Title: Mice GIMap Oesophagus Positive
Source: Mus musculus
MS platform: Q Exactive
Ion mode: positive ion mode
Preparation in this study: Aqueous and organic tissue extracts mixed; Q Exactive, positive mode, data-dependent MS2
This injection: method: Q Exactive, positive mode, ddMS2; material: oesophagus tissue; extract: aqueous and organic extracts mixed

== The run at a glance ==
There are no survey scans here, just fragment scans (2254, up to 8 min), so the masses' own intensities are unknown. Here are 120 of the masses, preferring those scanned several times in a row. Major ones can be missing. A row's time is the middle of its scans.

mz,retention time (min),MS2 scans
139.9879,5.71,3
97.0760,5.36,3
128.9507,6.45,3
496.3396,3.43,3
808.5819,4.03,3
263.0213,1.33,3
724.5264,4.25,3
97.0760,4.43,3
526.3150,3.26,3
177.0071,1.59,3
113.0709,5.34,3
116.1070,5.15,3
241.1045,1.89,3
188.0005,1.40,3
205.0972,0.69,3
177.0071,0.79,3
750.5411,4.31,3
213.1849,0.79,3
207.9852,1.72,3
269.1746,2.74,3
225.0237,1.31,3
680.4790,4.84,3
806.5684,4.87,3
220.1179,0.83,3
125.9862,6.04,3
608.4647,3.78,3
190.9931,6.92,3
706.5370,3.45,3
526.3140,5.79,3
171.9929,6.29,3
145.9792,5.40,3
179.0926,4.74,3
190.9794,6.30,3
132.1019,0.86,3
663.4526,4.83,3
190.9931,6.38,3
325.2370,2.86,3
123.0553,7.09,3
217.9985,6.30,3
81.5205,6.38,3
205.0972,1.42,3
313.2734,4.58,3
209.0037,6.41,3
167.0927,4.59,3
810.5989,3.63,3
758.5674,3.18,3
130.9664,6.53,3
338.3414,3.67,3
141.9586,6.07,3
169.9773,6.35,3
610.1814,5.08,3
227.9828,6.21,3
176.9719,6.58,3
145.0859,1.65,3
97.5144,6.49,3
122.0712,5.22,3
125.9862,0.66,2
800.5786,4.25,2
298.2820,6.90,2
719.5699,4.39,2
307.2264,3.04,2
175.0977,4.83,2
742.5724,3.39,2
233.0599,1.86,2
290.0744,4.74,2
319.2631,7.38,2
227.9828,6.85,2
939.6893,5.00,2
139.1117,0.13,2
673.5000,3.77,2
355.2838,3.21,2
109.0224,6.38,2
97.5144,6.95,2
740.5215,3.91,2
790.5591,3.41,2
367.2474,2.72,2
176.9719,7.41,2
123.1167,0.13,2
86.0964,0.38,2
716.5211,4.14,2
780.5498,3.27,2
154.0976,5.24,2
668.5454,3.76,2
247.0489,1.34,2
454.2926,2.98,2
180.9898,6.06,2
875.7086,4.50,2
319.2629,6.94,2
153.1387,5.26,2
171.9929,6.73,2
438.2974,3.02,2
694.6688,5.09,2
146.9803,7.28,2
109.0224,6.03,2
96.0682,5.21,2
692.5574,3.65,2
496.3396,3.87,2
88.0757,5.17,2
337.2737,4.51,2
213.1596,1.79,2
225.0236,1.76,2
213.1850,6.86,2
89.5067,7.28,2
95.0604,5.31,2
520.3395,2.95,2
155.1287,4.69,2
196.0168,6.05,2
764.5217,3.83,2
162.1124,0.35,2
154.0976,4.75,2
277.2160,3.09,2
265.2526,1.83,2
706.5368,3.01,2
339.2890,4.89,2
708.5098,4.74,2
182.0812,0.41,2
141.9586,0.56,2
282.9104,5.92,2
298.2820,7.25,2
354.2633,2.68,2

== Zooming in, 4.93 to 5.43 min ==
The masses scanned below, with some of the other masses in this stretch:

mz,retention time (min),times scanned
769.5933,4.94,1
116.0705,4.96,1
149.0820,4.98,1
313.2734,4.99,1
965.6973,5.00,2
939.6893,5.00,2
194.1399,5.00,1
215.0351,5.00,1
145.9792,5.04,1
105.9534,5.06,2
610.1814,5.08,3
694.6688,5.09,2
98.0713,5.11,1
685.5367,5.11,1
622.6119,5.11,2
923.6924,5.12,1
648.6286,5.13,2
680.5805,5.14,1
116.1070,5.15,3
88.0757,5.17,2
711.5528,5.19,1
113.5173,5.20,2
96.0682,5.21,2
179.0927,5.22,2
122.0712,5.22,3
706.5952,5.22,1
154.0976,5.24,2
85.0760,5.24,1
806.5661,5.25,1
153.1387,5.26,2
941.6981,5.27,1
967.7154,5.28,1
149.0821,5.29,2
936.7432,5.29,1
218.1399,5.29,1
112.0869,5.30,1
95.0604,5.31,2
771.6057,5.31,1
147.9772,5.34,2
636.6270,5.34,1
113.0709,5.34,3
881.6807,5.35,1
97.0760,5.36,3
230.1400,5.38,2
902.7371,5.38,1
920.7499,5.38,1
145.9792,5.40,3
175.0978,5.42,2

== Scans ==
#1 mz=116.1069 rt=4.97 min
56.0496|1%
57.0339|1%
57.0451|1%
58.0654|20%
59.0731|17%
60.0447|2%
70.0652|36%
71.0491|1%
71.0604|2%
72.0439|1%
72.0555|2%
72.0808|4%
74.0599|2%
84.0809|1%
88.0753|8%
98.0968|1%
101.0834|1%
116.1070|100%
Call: Composition C6H14NO+; not identified further.
Peaks: 58.0654 C3H8N+ loss of C3H6O; 60.0447 C2H6NO+ loss of C4H8; 70.0652 C4H8N+ loss of C2H6O; 71.0491 C4H7O+ loss of C2H7N; 72.0808 C4H10N+ loss of C2H4O; 74.0599 C3H8NO+ loss of C3H6; 88.0753 C4H10NO+ loss of C2H4; 116.1070 C6H14NO+ (precursor)

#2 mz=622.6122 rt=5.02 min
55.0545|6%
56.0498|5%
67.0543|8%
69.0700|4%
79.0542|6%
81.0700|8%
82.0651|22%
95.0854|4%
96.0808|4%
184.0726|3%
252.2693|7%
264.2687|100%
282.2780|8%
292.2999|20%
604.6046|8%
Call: Level 3: Cer 18:1;O2/22:0 | C40H79NO3 | [M+H]+. Double-bond positions are not determined.
Peaks: 55.0545 C4H7+; 56.0498 C3H6N+; 67.0543 C5H7+; 79.0542 C6H7+; 81.0700 C6H9+; 82.0651 C5H8N+; 95.0854 C7H11+; 96.0808 C6H10N+; 252.2693 C17H34N+; 264.2687 C18H34N+; 282.2780 C18H36NO+; 292.2999 C20H38N+; 604.6046 C40H78NO2+ loss of H2O

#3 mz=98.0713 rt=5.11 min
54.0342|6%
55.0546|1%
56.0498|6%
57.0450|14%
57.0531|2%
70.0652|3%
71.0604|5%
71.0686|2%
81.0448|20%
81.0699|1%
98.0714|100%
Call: Composition C4H8N3+; not identified further.
Peaks: 54.0342 C3H4N+ loss of CH4N2; 56.0498 C3H6N+ loss of CH2N2; 57.0450 C2H5N2+ loss of C2H3N; 71.0604 C3H7N2+ loss of HCN; 81.0448 C4H5N2+ loss of NH3; 98.0714 C4H8N3+ (precursor)

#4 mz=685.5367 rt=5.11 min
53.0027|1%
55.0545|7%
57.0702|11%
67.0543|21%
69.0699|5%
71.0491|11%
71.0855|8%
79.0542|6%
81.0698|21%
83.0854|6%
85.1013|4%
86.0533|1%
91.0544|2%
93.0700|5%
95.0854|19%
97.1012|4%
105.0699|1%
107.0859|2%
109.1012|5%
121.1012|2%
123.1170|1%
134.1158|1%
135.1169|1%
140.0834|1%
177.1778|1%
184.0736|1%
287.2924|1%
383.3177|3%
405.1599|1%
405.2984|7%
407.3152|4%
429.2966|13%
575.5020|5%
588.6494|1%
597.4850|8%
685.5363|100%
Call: Tentative composition C41H74NaO6+.
Peaks: 53.0027 C3HO+; 55.0545 C4H7+; 57.0702 C4H9+; 67.0543 C5H7+; 69.0699 C5H9+; 71.0491 C4H7O+; 71.0855 C5H11+; 79.0542 C6H7+; 81.0698 C6H9+; 83.0854 C6H11+; 85.1013 C6H13+; 91.0544 C7H7+; 93.0700 C7H9+; 95.0854 C7H11+; 97.1012 C7H13+; 105.0699 C8H9+; 107.0859 C8H11+; 109.1012 C8H13+; 121.1012 C9H13+; 123.1170 C9H15+; 135.1169 C10H15+; 407.3152 C25H43O4+; 429.2966 C25H42NaO4+; 597.4850 C37H66NaO4+ loss of C4H8O2; 685.5363 C41H74NaO6+ (precursor)

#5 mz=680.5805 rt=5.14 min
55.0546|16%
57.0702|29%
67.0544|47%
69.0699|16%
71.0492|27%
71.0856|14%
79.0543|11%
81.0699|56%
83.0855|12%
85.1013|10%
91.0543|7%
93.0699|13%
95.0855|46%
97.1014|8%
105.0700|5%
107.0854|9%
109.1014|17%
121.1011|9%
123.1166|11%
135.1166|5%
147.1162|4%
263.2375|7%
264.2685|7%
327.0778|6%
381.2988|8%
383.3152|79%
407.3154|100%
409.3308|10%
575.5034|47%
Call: Likely formula C41H74O6 ([M+NH4]+, ion C41H78NO6+).
Peaks: 55.0546 C4H7+; 57.0702 C4H9+; 67.0544 C5H7+; 69.0699 C5H9+; 71.0492 C4H7O+; 71.0856 C5H11+; 79.0543 C6H7+; 81.0699 C6H9+; 83.0855 C6H11+; 85.1013 C6H13+; 91.0543 C7H7+; 93.0699 C7H9+; 95.0855 C7H11+; 97.1014 C7H13+; 105.0700 C8H9+; 107.0854 C8H11+; 109.1014 C8H13+; 121.1011 C9H13+; 123.1166 C9H15+; 135.1166 C10H15+; 263.2375 C18H31O+; 264.2685 C18H34N+; 381.2988 C23H41O4+; 383.3152 C23H43O4+; 407.3154 C25H43O4+; 409.3308 C25H45O4+; 575.5034 C37H67O4+

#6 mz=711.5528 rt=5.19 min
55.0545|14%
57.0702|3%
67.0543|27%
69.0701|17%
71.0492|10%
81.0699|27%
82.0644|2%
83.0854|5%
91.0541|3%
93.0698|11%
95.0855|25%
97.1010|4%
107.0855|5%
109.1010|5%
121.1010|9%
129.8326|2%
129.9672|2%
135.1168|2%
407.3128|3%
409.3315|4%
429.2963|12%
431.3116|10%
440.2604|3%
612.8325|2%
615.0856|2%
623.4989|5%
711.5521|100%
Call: Likely formula C43H76O6 ([M+Na]+, ion C43H76NaO6+).
Peaks: 55.0545 C4H7+; 57.0702 C4H9+; 67.0543 C5H7+; 69.0701 C5H9+; 71.0492 C4H7O+; 81.0699 C6H9+; 83.0854 C6H11+; 91.0541 C7H7+; 93.0698 C7H9+; 95.0855 C7H11+; 97.1010 C7H13+; 107.0855 C8H11+; 109.1010 C8H13+; 121.1010 C9H13+; 135.1168 C10H15+; 407.3128 C23H44NaO4+; 409.3315 C25H45O4+; 429.2963 C25H42NaO4+; 431.3116 C25H44NaO4+; 623.4989 C39H68NaO4+ loss of C4H8O2; 711.5521 C43H76NaO6+ (precursor)

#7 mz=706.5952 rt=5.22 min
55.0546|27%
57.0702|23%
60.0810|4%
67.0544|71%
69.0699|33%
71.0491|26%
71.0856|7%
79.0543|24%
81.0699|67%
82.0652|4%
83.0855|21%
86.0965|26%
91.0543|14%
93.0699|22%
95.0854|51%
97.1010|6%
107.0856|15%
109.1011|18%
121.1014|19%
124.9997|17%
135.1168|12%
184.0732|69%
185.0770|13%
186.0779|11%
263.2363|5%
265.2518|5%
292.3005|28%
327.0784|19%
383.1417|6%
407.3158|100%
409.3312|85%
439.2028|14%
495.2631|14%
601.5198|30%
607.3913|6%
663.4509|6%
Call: Comes out with scan 6, and together they fit one molecule, C43H76O6, as [M+Na]+ there and [M+NH4]+ here. Without that clue: Low-mass fragments fit 135.1168 C10H15+, 121.1014 C9H13+, 109.1011 C8H13+, 107.0856 C8H11+, 97.1010 C7H13+, 95.0854 C7H11+, 93.0699 C7H9+, 91.0543 C7H7+, 86.0965 C5H12N+, 83.0855 C6H11+, 81.0699 C6H9+, 79.0543 C6H7+, 71.0856 C5H11+, 71.0491 C4H7O+, 69.0699 C5H9+, 67.0544 C5H7+, 57.0702 C4H9+, 55.0546 C4H7+. Candidate ion formulas, none certain: C43H80NO6+, score 0.38. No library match.

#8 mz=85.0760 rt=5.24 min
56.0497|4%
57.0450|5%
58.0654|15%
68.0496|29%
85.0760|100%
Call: Composition C4H9N2+; not identified further.
Chance of each structure for C4H8N2 [M+H]+: 4-aminobutanenitrile, N#CCCCN (0.11); 3,4-dihydro-2H-pyrrol-5-amine, NC1=NCCC1 (0.04); none of these (0.85)
Peaks: 56.0497 C3H6N+ loss of CH3N; 57.0450 C2H5N2+ loss of C2H4; 58.0654 C3H8N+ loss of HCN; 68.0496 C4H6N+ loss of NH3; 85.0760 C4H9N2+ (precursor)

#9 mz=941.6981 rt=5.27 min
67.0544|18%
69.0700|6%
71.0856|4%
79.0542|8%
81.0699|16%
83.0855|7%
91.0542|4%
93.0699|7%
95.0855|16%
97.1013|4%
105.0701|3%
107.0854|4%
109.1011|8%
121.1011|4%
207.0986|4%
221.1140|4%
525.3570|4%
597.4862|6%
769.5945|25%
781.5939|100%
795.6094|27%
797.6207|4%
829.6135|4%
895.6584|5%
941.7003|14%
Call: Low-mass fragments fit 109.1011 C8H13+, 95.0855 C7H11+, 93.0699 C7H9+, 83.0855 C6H11+, 81.0699 C6H9+, 79.0542 C6H7+, 69.0700 C5H9+, 67.0544 C5H7+. Formula: undetermined. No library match.

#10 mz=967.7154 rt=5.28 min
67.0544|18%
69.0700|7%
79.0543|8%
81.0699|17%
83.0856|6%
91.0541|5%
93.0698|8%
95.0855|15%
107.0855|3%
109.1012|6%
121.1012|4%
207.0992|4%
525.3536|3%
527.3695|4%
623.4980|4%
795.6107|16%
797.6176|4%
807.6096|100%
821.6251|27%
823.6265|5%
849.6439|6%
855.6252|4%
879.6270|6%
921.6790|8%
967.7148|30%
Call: Low-mass fragments fit 109.1012 C8H13+, 95.0855 C7H11+, 93.0698 C7H9+, 83.0856 C6H11+, 81.0699 C6H9+, 79.0543 C6H7+, 69.0700 C5H9+, 67.0544 C5H7+. Formula: undetermined. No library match.

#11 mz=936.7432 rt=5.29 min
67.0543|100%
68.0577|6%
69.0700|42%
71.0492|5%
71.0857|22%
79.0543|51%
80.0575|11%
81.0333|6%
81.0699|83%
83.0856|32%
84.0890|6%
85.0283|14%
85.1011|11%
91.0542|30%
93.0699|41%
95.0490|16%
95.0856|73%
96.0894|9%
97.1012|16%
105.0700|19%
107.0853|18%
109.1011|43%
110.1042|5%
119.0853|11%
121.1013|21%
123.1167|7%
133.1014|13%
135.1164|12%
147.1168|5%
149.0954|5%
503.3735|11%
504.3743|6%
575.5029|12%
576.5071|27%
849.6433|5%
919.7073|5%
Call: Low-mass fragments fit 135.1164 C10H15+, 133.1014 C10H13+, 123.1167 C9H15+, 121.1013 C9H13+, 119.0853 C9H11+, 109.1011 C8H13+, 107.0853 C8H11+, 105.0700 C8H9+, 97.1012 C7H13+, 95.0856 C7H11+, 95.0490 C6H7O+, 93.0699 C7H9+, 91.0542 C7H7+, 85.1011 C6H13+, 85.0283 C4H5O2+, 83.0856 C6H11+, 81.0699 C6H9+, 81.0333 C5H5O+, 79.0543 C6H7+, 71.0857 C5H11+, 71.0492 C4H7O+, 69.0700 C5H9+, 67.0543 C5H7+. Commonly read as 91.0542 (benzyl or tropylium), though other structures fit. Formula: undetermined. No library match.

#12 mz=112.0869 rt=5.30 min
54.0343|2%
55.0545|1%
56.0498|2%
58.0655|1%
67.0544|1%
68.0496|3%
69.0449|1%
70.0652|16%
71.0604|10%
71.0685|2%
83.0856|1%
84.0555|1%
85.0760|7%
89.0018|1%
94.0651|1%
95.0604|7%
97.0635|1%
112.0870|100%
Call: Composition C5H10N3+; not identified further.
Peaks: 54.0343 C3H4N+ loss of C2H6N2; 55.0545 C4H7+ loss of CH3N3; 56.0498 C3H6N+ loss of C2H4N2; 58.0655 C3H8N+ loss of C2H2N2; 68.0496 C4H6N+ loss of CH4N2; 69.0449 C3H5N2+ loss of C2H5N; 70.0652 C4H8N+ loss of CH2N2; 71.0604 C3H7N2+ loss of C2H3N; 84.0555 C3H6N3+ loss of C2H4; 85.0760 C4H9N2+ loss of HCN; 95.0604 C5H7N2+ loss of NH3; 112.0870 C5H10N3+ (precursor)

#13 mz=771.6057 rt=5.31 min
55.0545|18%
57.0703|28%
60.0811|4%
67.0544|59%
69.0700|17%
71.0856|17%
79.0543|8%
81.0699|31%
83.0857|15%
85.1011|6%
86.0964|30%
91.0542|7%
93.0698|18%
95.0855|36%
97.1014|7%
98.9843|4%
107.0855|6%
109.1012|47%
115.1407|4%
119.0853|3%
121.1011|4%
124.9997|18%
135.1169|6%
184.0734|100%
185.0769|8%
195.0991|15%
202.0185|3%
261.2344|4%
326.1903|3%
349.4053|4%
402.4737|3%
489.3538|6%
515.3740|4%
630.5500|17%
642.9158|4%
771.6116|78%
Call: Low-mass fragments fit 135.1169 C10H15+, 109.1012 C8H13+, 107.0855 C8H11+, 97.1014 C7H13+, 95.0855 C7H11+, 93.0698 C7H9+, 91.0542 C7H7+, 86.0964 C5H12N+, 85.1011 C6H13+, 83.0857 C6H11+, 81.0699 C6H9+, 79.0543 C6H7+, 71.0856 C5H11+, 69.0700 C5H9+, 67.0544 C5H7+, 57.0703 C4H9+, 55.0545 C4H7+. Formula: undetermined. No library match.

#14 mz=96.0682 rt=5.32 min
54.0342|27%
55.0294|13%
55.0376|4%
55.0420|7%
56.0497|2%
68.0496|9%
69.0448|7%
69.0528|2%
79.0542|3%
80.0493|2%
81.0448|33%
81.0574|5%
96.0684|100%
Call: Low-mass fragments fit 81.0448 C4H5N2+, 80.0493 C5H6N+, 69.0448 C3H5N2+, 68.0496 C4H6N+, 55.0294 C2H3N2+, 54.0342 C3H4N+. Formula: undetermined. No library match.

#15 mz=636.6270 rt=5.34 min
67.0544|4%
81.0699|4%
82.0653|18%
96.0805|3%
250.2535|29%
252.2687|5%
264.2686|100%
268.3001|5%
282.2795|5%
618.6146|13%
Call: Lipid: Cer 18:1;O2/23:0 (C41H81NO3, [M+H]+). Double-bond positions are not determined.
Peaks: 81.0699 C6H9+; 82.0653 C5H8N+; 250.2535 C17H32N+; 252.2687 C17H34N+; 264.2686 C18H34N+; 268.3001 C18H38N+; 282.2795 C18H36NO+

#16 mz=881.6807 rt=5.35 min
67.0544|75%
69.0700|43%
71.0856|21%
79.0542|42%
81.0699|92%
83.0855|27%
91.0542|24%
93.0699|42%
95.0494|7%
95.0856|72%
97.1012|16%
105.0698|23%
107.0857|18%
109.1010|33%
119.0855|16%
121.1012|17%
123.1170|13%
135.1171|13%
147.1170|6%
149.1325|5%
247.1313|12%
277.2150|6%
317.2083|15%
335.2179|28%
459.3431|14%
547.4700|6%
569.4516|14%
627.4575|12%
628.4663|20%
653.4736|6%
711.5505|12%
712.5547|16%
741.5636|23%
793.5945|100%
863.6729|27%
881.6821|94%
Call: Precursor loses H2O to 863.6729. Low-mass fragments fit 149.1325 C11H17+, 147.1170 C11H15+, 135.1171 C10H15+, 123.1170 C9H15+, 121.1012 C9H13+, 119.0855 C9H11+, 109.1010 C8H13+, 107.0857 C8H11+, 105.0698 C8H9+, 97.1012 C7H13+, 95.0856 C7H11+, 95.0494 C6H7O+, 93.0699 C7H9+, 91.0542 C7H7+, 83.0855 C6H11+, 81.0699 C6H9+, 79.0542 C6H7+, 71.0856 C5H11+, 69.0700 C5H9+, 67.0544 C5H7+. Commonly read as 91.0542 (benzyl or tropylium), though other structures fit. Formula: undetermined. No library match.

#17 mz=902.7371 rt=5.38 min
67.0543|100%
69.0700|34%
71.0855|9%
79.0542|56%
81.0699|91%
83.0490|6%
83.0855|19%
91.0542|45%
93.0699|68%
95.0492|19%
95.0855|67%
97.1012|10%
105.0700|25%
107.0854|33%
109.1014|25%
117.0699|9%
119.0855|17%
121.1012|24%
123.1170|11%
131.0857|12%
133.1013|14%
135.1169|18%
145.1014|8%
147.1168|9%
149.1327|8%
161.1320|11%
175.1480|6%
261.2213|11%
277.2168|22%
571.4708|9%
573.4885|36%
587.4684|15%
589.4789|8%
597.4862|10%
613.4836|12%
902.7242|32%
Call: Low-mass fragments fit 161.1320 C12H17+, 149.1327 C11H17+, 147.1168 C11H15+, 145.1014 C11H13+, 135.1169 C10H15+, 133.1013 C10H13+, 131.0857 C10H11+, 123.1170 C9H15+, 121.1012 C9H13+, 119.0855 C9H11+, 117.0699 C9H9+, 109.1014 C8H13+, 107.0854 C8H11+, 105.0700 C8H9+, 97.1012 C7H13+, 95.0855 C7H11+, 95.0492 C6H7O+, 93.0699 C7H9+, 91.0542 C7H7+, 83.0855 C6H11+, 83.0490 C5H7O+, 81.0699 C6H9+, 79.0542 C6H7+, 71.0855 C5H11+, 69.0700 C5H9+, 67.0543 C5H7+. Commonly read as 91.0542 (benzyl or tropylium), though other structures fit. Formula: undetermined. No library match.

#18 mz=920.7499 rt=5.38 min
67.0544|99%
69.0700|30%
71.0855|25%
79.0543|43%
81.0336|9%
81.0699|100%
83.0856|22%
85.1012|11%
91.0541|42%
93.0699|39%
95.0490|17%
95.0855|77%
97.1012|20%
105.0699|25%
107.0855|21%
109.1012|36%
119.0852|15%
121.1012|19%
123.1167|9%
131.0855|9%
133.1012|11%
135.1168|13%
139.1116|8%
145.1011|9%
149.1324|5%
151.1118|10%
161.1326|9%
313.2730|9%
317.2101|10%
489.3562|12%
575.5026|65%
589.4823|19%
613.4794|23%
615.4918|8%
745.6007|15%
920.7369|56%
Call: Low-mass fragments fit 161.1326 C12H17+, 151.1118 C10H15O+, 149.1324 C11H17+, 145.1011 C11H13+, 139.1116 C9H15O+, 135.1168 C10H15+, 133.1012 C10H13+, 131.0855 C10H11+, 123.1167 C9H15+, 121.1012 C9H13+, 119.0852 C9H11+, 109.1012 C8H13+, 107.0855 C8H11+, 105.0699 C8H9+, 97.1012 C7H13+, 95.0855 C7H11+, 95.0490 C6H7O+, 93.0699 C7H9+, 91.0541 C7H7+, 85.1012 C6H13+, 83.0856 C6H11+, 81.0699 C6H9+, 81.0336 C5H5O+, 79.0543 C6H7+, 71.0855 C5H11+, 69.0700 C5H9+, 67.0544 C5H7+. Commonly read as 91.0541 (benzyl or tropylium), though other structures fit. Formula: undetermined. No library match.

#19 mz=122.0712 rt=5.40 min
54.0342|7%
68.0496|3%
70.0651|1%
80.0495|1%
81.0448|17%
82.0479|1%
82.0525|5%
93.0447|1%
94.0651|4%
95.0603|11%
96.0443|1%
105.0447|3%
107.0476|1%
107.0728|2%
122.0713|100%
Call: Composition C6H8N3+; not identified further.
Peaks: 54.0342 C3H4N+ loss of C3H4N2; 68.0496 C4H6N+ loss of C2H2N2; 80.0495 C5H6N+ loss of CH2N2; 81.0448 C4H5N2+ loss of C2H3N; 93.0447 C5H5N2+ loss of CH3N; 95.0603 C5H7N2+ loss of HCN; 105.0447 C6H5N2+ loss of NH3; 122.0713 C6H8N3+ (precursor)

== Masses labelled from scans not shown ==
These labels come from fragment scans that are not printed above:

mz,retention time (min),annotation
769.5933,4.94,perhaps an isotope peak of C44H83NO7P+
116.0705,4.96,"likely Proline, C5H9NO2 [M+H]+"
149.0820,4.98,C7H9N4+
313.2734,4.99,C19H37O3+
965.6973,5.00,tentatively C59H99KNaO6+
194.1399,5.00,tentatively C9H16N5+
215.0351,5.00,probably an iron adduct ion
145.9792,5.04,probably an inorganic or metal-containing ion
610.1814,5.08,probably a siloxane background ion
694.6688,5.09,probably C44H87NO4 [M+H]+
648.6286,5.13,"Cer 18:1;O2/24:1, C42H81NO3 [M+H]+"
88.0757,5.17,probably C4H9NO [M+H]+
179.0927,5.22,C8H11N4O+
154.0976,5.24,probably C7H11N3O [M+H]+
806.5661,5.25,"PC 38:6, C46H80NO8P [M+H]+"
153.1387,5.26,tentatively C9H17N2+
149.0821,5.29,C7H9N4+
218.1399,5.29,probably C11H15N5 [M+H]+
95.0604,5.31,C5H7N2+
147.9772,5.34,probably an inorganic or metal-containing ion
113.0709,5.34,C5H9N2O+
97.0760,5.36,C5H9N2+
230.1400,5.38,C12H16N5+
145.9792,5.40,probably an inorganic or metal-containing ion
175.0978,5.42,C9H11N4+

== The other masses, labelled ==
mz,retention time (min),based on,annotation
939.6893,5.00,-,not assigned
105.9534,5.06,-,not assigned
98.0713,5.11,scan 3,C4H8N3+
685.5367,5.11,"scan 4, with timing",probably [M+Na]+ of the molecule that gives 680.5805 (C41H74O6)
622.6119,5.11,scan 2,"Cer 18:1;O2/22:0, C40H79NO3 [M+H]+"
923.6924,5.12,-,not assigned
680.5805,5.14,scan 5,probably C41H74O6 [M+NH4]+
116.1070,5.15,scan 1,C6H14NO+
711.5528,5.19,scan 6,probably C43H76O6 [M+Na]+
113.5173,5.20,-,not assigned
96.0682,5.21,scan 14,not assigned
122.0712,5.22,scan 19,C6H8N3+
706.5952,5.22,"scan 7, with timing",probably [M+NH4]+ of the molecule that gives 711.5528 (C43H76O6)
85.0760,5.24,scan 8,C4H9N2+
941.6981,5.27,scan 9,not assigned
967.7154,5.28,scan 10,not assigned
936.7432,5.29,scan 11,not assigned
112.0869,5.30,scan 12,C5H10N3+
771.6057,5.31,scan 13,not assigned
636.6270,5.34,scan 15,"Cer 18:1;O2/23:0, C41H81NO3 [M+H]+"
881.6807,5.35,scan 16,not assigned
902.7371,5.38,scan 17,not assigned
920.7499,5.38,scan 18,not assigned

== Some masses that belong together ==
- At 5.14 min, 2 masses probably come from one molecule, C41H74O6: 680.5805 [M+NH4]+ and 685.5367 [M+Na]+.
- At 5.19 min, 2 masses probably come from one molecule, C43H76O6: 711.5528 [M+Na]+ and 706.5952 [M+NH4]+.